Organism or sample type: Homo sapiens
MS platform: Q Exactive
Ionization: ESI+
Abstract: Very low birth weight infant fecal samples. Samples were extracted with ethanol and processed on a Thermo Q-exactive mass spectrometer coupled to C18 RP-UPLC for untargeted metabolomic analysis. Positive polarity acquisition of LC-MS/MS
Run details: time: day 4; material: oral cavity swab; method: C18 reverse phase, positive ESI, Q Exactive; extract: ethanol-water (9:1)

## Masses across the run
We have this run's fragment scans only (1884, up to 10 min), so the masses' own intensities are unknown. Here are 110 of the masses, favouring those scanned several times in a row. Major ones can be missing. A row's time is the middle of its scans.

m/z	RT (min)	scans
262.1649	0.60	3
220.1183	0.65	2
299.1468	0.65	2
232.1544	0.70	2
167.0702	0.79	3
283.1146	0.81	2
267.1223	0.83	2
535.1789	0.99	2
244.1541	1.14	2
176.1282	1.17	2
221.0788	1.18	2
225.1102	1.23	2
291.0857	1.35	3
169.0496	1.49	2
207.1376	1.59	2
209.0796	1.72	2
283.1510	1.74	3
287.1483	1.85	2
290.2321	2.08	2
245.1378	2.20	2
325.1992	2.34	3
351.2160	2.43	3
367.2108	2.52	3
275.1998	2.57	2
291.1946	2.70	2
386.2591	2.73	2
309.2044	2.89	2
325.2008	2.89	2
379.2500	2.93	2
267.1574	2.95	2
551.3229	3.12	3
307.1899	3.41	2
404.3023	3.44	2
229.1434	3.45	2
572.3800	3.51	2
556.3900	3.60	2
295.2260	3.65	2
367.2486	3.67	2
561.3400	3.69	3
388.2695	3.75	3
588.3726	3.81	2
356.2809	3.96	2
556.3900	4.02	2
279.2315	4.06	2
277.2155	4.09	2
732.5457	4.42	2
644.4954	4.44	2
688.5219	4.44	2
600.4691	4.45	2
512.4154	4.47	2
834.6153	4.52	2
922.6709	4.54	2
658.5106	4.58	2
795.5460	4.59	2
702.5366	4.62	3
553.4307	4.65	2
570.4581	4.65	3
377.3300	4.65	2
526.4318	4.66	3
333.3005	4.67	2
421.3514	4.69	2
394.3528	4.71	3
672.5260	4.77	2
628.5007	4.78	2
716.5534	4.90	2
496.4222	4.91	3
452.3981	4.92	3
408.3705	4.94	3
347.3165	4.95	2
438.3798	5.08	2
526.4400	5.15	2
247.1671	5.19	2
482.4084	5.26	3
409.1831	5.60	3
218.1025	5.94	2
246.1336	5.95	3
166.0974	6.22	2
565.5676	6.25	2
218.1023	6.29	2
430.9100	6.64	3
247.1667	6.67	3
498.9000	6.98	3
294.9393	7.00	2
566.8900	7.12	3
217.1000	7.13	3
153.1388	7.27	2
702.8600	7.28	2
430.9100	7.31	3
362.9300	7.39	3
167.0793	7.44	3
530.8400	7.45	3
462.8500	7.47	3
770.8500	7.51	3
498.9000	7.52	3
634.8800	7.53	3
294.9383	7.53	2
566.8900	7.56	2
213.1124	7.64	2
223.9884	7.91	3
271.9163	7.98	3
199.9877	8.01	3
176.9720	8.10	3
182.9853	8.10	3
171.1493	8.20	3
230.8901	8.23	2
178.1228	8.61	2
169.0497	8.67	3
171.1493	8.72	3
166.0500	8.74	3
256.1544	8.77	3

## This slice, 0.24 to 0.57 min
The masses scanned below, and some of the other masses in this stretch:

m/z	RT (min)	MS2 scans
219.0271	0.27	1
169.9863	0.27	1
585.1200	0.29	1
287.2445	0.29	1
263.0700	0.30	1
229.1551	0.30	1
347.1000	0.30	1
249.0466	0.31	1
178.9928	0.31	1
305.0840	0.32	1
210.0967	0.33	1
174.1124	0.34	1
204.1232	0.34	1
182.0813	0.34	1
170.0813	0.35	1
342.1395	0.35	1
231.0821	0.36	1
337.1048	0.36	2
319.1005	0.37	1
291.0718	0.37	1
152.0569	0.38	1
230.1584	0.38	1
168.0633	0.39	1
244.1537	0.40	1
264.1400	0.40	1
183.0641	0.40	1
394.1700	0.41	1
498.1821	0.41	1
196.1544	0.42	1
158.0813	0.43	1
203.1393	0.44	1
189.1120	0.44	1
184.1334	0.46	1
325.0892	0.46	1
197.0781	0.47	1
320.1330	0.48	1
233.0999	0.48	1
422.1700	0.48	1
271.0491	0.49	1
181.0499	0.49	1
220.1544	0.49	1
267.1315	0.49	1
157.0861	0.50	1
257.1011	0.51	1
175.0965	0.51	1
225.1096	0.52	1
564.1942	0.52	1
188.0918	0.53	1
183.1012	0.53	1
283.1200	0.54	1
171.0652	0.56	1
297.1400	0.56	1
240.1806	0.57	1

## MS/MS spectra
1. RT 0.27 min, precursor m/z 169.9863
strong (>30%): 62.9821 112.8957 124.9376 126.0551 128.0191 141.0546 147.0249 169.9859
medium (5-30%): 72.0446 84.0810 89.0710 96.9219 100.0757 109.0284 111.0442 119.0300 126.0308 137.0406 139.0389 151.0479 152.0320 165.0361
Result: Unassigned.

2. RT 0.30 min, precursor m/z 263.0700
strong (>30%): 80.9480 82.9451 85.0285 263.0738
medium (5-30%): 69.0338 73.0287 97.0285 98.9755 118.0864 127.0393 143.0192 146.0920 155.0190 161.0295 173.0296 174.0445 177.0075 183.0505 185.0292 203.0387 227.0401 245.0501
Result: By mass alone: 127.0393 C6H7O3+, 118.0864 C5H12NO2+, 97.0285 C5H5O2+, 85.0285 C4H5O2+, 69.0338 C4H5O+.

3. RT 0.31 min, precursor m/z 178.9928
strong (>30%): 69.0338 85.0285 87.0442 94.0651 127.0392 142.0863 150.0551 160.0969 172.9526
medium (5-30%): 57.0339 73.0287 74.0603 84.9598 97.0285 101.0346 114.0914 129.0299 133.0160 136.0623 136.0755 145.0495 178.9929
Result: Not annotated.

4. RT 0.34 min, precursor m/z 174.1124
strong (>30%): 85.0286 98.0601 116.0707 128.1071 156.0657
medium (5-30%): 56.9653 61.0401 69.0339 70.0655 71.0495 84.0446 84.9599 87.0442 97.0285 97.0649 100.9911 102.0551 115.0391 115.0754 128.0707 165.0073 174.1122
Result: Composition C8H16NO3+; not identified further.

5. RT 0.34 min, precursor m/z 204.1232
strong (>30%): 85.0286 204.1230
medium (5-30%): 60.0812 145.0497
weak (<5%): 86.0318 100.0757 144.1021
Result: The precursor loses C3H9N (trimethylamine) to 145.0497. Characteristic ions: 85.0286 acylcarnitine marker, 60.0812 protonated trimethylamine. Level 2: Acetylcarnitine | C9H18NO4 | [M]+ | CC(=O)OC(CC(=O)O)C[N+](C)(C)C Lipid shorthand: CAR 2:0. (Fatty Acyls)

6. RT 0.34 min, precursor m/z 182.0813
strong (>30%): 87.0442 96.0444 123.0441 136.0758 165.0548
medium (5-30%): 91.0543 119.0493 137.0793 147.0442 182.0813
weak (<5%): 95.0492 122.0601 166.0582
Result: Fragments: 165.0548 C9H9O3+, 147.0442 C9H7O2+, 136.0758 C8H10NO+, 123.0441 C7H7O2+, 119.0493 C8H7O+, 91.0543 C7H7+. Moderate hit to Tyrosine, NC(Cc1ccc(O)cc1)C(=O)O; C9H11NO3 as [M+H]+. The formula is firmer than the structure. Class: Carboxylic acids and derivatives.

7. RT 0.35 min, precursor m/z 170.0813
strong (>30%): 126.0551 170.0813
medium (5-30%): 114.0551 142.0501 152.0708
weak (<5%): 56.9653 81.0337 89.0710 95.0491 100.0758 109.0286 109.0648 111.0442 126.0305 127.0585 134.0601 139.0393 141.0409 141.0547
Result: Peaks explained: 152.0708 C8H10NO2+, 142.0501 C6H8NO3+, 141.0547 C7H9O3+, 126.0551 C6H8NO2+, 114.0551 C5H8NO2+, 111.0442 C6H7O2+. Composition C8H12NO3+; not identified further.
Ranked candidates for C8H12NO3 [M+H]+: 1-(2-hydroxyethyl)-2-methylpyridin-1-ium-3,4-diol, Cc1c(O)c(O)cc[n+]1CCO, p=0.10; none of these, p=0.90

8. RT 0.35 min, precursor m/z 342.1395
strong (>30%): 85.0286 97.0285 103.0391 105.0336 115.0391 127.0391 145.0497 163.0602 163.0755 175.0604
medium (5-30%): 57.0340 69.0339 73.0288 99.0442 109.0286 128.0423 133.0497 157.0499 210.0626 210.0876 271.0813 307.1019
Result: Assigned ions: 127.0391 C6H7O3+, 103.0391 C4H7O3+, 97.0285 C5H5O2+, 85.0286 C4H5O2+. Composition C12H24NO10+; not identified further.

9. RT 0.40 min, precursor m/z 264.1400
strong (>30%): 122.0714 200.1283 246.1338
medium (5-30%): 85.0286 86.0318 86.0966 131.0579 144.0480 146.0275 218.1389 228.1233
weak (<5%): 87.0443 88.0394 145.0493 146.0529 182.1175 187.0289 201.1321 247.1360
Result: By mass alone: 86.0966 C5H12N+.

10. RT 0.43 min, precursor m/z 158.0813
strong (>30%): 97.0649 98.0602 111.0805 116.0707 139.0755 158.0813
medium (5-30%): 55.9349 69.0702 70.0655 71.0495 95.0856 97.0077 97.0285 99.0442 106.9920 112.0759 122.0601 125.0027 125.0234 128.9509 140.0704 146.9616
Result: Assigned ions: 122.0601 C7H8NO+, 116.0707 C5H10NO2+, 98.0602 C5H8NO+, 97.0649 C6H9O+, 97.0285 C5H5O2+, 70.0655 C4H8N+. Ion C7H12NO3+, likely [M+H]+ of C7H11NO3; structure open.
Ranked candidates for C7H11NO3 [M+H]+: Paramethadione, CCC1(C)OC(=O)N(C)C1=O, p=0.10; N-Acetyl-g-hydroxyvaline lactone, CC(=O)NC1C(=O)OCC1C, p=0.03; none of these, p=0.87

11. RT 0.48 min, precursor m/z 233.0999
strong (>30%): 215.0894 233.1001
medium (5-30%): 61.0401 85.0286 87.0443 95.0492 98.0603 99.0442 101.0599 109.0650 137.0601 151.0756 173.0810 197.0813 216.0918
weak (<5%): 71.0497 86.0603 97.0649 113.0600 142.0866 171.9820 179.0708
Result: Fragments: 215.0894 C8H16NaO5+, 173.0810 C8H13O4+, 99.0442 C5H7O2+, 95.0492 C6H7O+, 87.0443 C4H7O2+, 85.0286 C4H5O2+. Ion formula probably C8H18NaO6+.

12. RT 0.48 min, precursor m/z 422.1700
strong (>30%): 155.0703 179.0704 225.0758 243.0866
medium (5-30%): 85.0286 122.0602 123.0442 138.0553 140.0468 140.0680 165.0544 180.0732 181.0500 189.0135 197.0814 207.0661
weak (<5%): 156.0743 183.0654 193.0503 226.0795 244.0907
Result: By mass alone: 138.0553 C7H8NO2+, 123.0442 C7H7O2+, 122.0602 C7H8NO+, 85.0286 C4H5O2+.

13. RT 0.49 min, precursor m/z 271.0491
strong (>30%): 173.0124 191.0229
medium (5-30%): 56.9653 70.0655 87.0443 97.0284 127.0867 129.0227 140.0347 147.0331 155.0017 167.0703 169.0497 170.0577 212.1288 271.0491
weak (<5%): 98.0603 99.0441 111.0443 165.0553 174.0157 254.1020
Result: Reads as metal adduct ion.

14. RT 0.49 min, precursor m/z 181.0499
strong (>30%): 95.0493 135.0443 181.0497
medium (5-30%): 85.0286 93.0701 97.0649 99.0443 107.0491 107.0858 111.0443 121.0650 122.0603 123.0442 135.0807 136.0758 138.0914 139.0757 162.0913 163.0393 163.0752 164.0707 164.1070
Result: Fragment formulas: 163.0393 C9H7O3+, 135.0443 C8H7O2+, 111.0443 C6H7O2+, 95.0493 C6H7O+, 93.0701 C7H9+, 85.0286 C4H5O2+. Composition C9H9O4+; not identified further.

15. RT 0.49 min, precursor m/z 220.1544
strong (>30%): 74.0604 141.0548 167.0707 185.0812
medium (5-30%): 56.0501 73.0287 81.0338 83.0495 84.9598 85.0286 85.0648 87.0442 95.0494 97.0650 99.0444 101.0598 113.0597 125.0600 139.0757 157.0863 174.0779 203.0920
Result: Peaks explained: 139.0757 C8H11O2+, 125.0600 C7H9O2+, 74.0604 C3H8NO+. Ion formula probably C10H22NO4+.

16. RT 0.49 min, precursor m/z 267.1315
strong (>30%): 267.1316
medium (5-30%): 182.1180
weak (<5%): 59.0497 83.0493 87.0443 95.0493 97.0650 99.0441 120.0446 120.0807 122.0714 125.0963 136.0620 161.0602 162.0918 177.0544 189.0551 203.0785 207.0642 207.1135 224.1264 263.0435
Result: Tentatively CC(C)CC(N)C(=O)N1CC(O)CC1C(=O)O or a related isomer (C11H20N2O4, [M+Na]+). Likely class: Carboxylic acids and derivatives. This ion alone may not settle the call.

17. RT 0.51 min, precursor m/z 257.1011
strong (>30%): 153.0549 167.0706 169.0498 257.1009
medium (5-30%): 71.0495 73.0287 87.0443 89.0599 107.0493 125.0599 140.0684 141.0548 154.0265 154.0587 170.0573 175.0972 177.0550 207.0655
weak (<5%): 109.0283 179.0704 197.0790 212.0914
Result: Ion formula probably C10H18NaO6+. This ion alone may not settle the call.

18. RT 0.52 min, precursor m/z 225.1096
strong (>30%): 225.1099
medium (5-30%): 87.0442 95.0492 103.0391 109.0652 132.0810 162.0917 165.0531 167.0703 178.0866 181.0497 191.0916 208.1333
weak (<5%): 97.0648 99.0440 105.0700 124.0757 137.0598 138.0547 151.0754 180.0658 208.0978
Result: Ion formula probably C10H18NaO4+. A better scan would help confirm this.

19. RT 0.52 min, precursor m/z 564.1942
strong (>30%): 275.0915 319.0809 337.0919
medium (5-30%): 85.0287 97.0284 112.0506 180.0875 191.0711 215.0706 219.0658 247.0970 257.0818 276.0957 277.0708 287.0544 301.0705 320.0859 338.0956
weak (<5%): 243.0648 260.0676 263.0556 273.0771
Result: Assigned product ions: 337.0919 C16H17O8+, 275.0915 C15H15O5+, 219.0658 C12H11O4+. Ion C23H34NO15+, likely [M+NH4]+ of C23H30O15; structure open.

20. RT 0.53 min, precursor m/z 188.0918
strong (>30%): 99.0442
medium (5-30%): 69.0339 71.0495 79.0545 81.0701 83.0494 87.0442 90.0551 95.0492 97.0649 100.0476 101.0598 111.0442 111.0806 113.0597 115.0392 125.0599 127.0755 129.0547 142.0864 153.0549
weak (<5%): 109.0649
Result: Fragment formulas: 125.0599 C7H9O2+, 99.0442 C5H7O2+, 90.0551 C3H8NO2+, 81.0701 C6H9+. [M+H]+ of C8H13NO4; best candidate, uncertain: 2-(4-oxopentanoylamino)propanoic acid, CC(=O)CCC(=O)NC(C)C(=O)O.
Ranked candidates for C8H13NO4 [M+H]+: 2-(4-oxopentanoylamino)propanoic acid, CC(=O)CCC(=O)NC(C)C(=O)O, p=0.59; none of these, p=0.41

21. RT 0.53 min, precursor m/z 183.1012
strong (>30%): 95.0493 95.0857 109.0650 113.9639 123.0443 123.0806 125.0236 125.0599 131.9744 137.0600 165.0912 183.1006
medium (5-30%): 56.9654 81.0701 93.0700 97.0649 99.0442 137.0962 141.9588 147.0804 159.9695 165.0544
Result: Assigned product ions: 123.0443 C7H7O2+, 95.0493 C6H7O+. Ion C10H15O3+, likely [M+H]+ of C10H14O3; structure open.

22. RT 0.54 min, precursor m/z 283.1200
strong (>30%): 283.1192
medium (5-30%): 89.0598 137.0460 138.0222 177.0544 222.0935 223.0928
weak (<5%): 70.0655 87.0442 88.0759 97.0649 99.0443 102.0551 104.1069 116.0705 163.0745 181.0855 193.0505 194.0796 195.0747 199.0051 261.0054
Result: By mass alone: 116.0705 C5H10NO2+, 104.1069 C5H14NO+, 99.0443 C5H7O2+, 89.0598 C4H9O2+, 70.0655 C4H8N+. Often a marker: 104.1069 (choline), 89.0598 (polyethylene glycol unit); isomers are possible.

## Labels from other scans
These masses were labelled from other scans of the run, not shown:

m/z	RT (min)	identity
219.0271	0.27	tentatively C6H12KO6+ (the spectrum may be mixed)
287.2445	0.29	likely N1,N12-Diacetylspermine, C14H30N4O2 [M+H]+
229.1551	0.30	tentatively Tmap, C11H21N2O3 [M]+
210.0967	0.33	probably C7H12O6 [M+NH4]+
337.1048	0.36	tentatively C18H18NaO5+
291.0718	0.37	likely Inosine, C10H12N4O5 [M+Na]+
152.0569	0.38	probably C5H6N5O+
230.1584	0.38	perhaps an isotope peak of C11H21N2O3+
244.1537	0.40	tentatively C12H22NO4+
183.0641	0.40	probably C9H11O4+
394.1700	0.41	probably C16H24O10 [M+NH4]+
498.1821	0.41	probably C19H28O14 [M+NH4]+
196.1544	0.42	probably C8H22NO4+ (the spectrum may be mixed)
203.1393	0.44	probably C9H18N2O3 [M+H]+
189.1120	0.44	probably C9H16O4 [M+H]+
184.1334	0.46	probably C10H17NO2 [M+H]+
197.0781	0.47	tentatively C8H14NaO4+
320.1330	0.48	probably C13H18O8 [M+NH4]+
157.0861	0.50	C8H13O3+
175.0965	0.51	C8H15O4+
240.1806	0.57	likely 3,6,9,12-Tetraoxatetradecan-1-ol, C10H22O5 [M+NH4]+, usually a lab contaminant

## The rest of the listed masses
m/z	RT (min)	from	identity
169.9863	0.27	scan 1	not assigned
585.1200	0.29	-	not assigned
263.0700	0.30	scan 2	not assigned
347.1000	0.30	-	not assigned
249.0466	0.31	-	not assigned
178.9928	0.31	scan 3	not assigned
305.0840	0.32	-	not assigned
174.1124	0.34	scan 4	C8H16NO3+
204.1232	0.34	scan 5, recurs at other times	putatively Acetylcarnitine, C9H18NO4 [M]+ (perhaps background, or a peak's tail)
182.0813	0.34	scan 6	tentatively Tyrosine or an isomer, C9H11NO3 [M+H]+
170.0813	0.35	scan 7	C8H12NO3+
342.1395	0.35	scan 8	C12H24NO10+
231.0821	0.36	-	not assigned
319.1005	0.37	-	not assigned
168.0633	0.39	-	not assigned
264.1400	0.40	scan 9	not assigned
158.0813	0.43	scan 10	probably C7H11NO3 [M+H]+
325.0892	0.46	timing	probably [M+Na]+ of the molecule that gives 320.1330 (C13H18O8)
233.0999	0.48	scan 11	tentatively C8H18NaO6+
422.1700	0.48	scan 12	not assigned
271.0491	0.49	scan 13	probably a metal adduct ion
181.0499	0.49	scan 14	C9H9O4+
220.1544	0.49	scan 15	tentatively C10H22NO4+
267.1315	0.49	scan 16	tentatively CC(C)CC(N)C(=O)N1CC(O)CC1C(=O)O or an isomer, C11H20N2O4 [M+Na]+
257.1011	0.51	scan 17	tentatively C10H18NaO6+
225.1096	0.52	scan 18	tentatively C10H18NaO4+
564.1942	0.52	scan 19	probably C23H30O15 [M+NH4]+
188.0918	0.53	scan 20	tentatively 2-(4-oxopentanoylamino)propanoic acid, C8H13NO4 [M+H]+
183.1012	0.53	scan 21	probably C10H14O3 [M+H]+
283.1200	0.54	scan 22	not assigned
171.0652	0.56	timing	probably [M+H-NH3]+ of the molecule that gives 188.0918 (tentatively 2-(4-oxopentanoylamino)propanoic acid)
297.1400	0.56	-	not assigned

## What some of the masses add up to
- At 0.48 min, 2 masses probably come from one molecule, C13H18O8: 320.1330 [M+NH4]+ and 325.0892 [M+Na]+.
- At 0.53 min, 2 masses probably come from one molecule, tentatively 2-(4-oxopentanoylamino)propanoic acid (C8H13NO4): 188.0918 [M+H]+ and 171.0652 [M+H-NH3]+.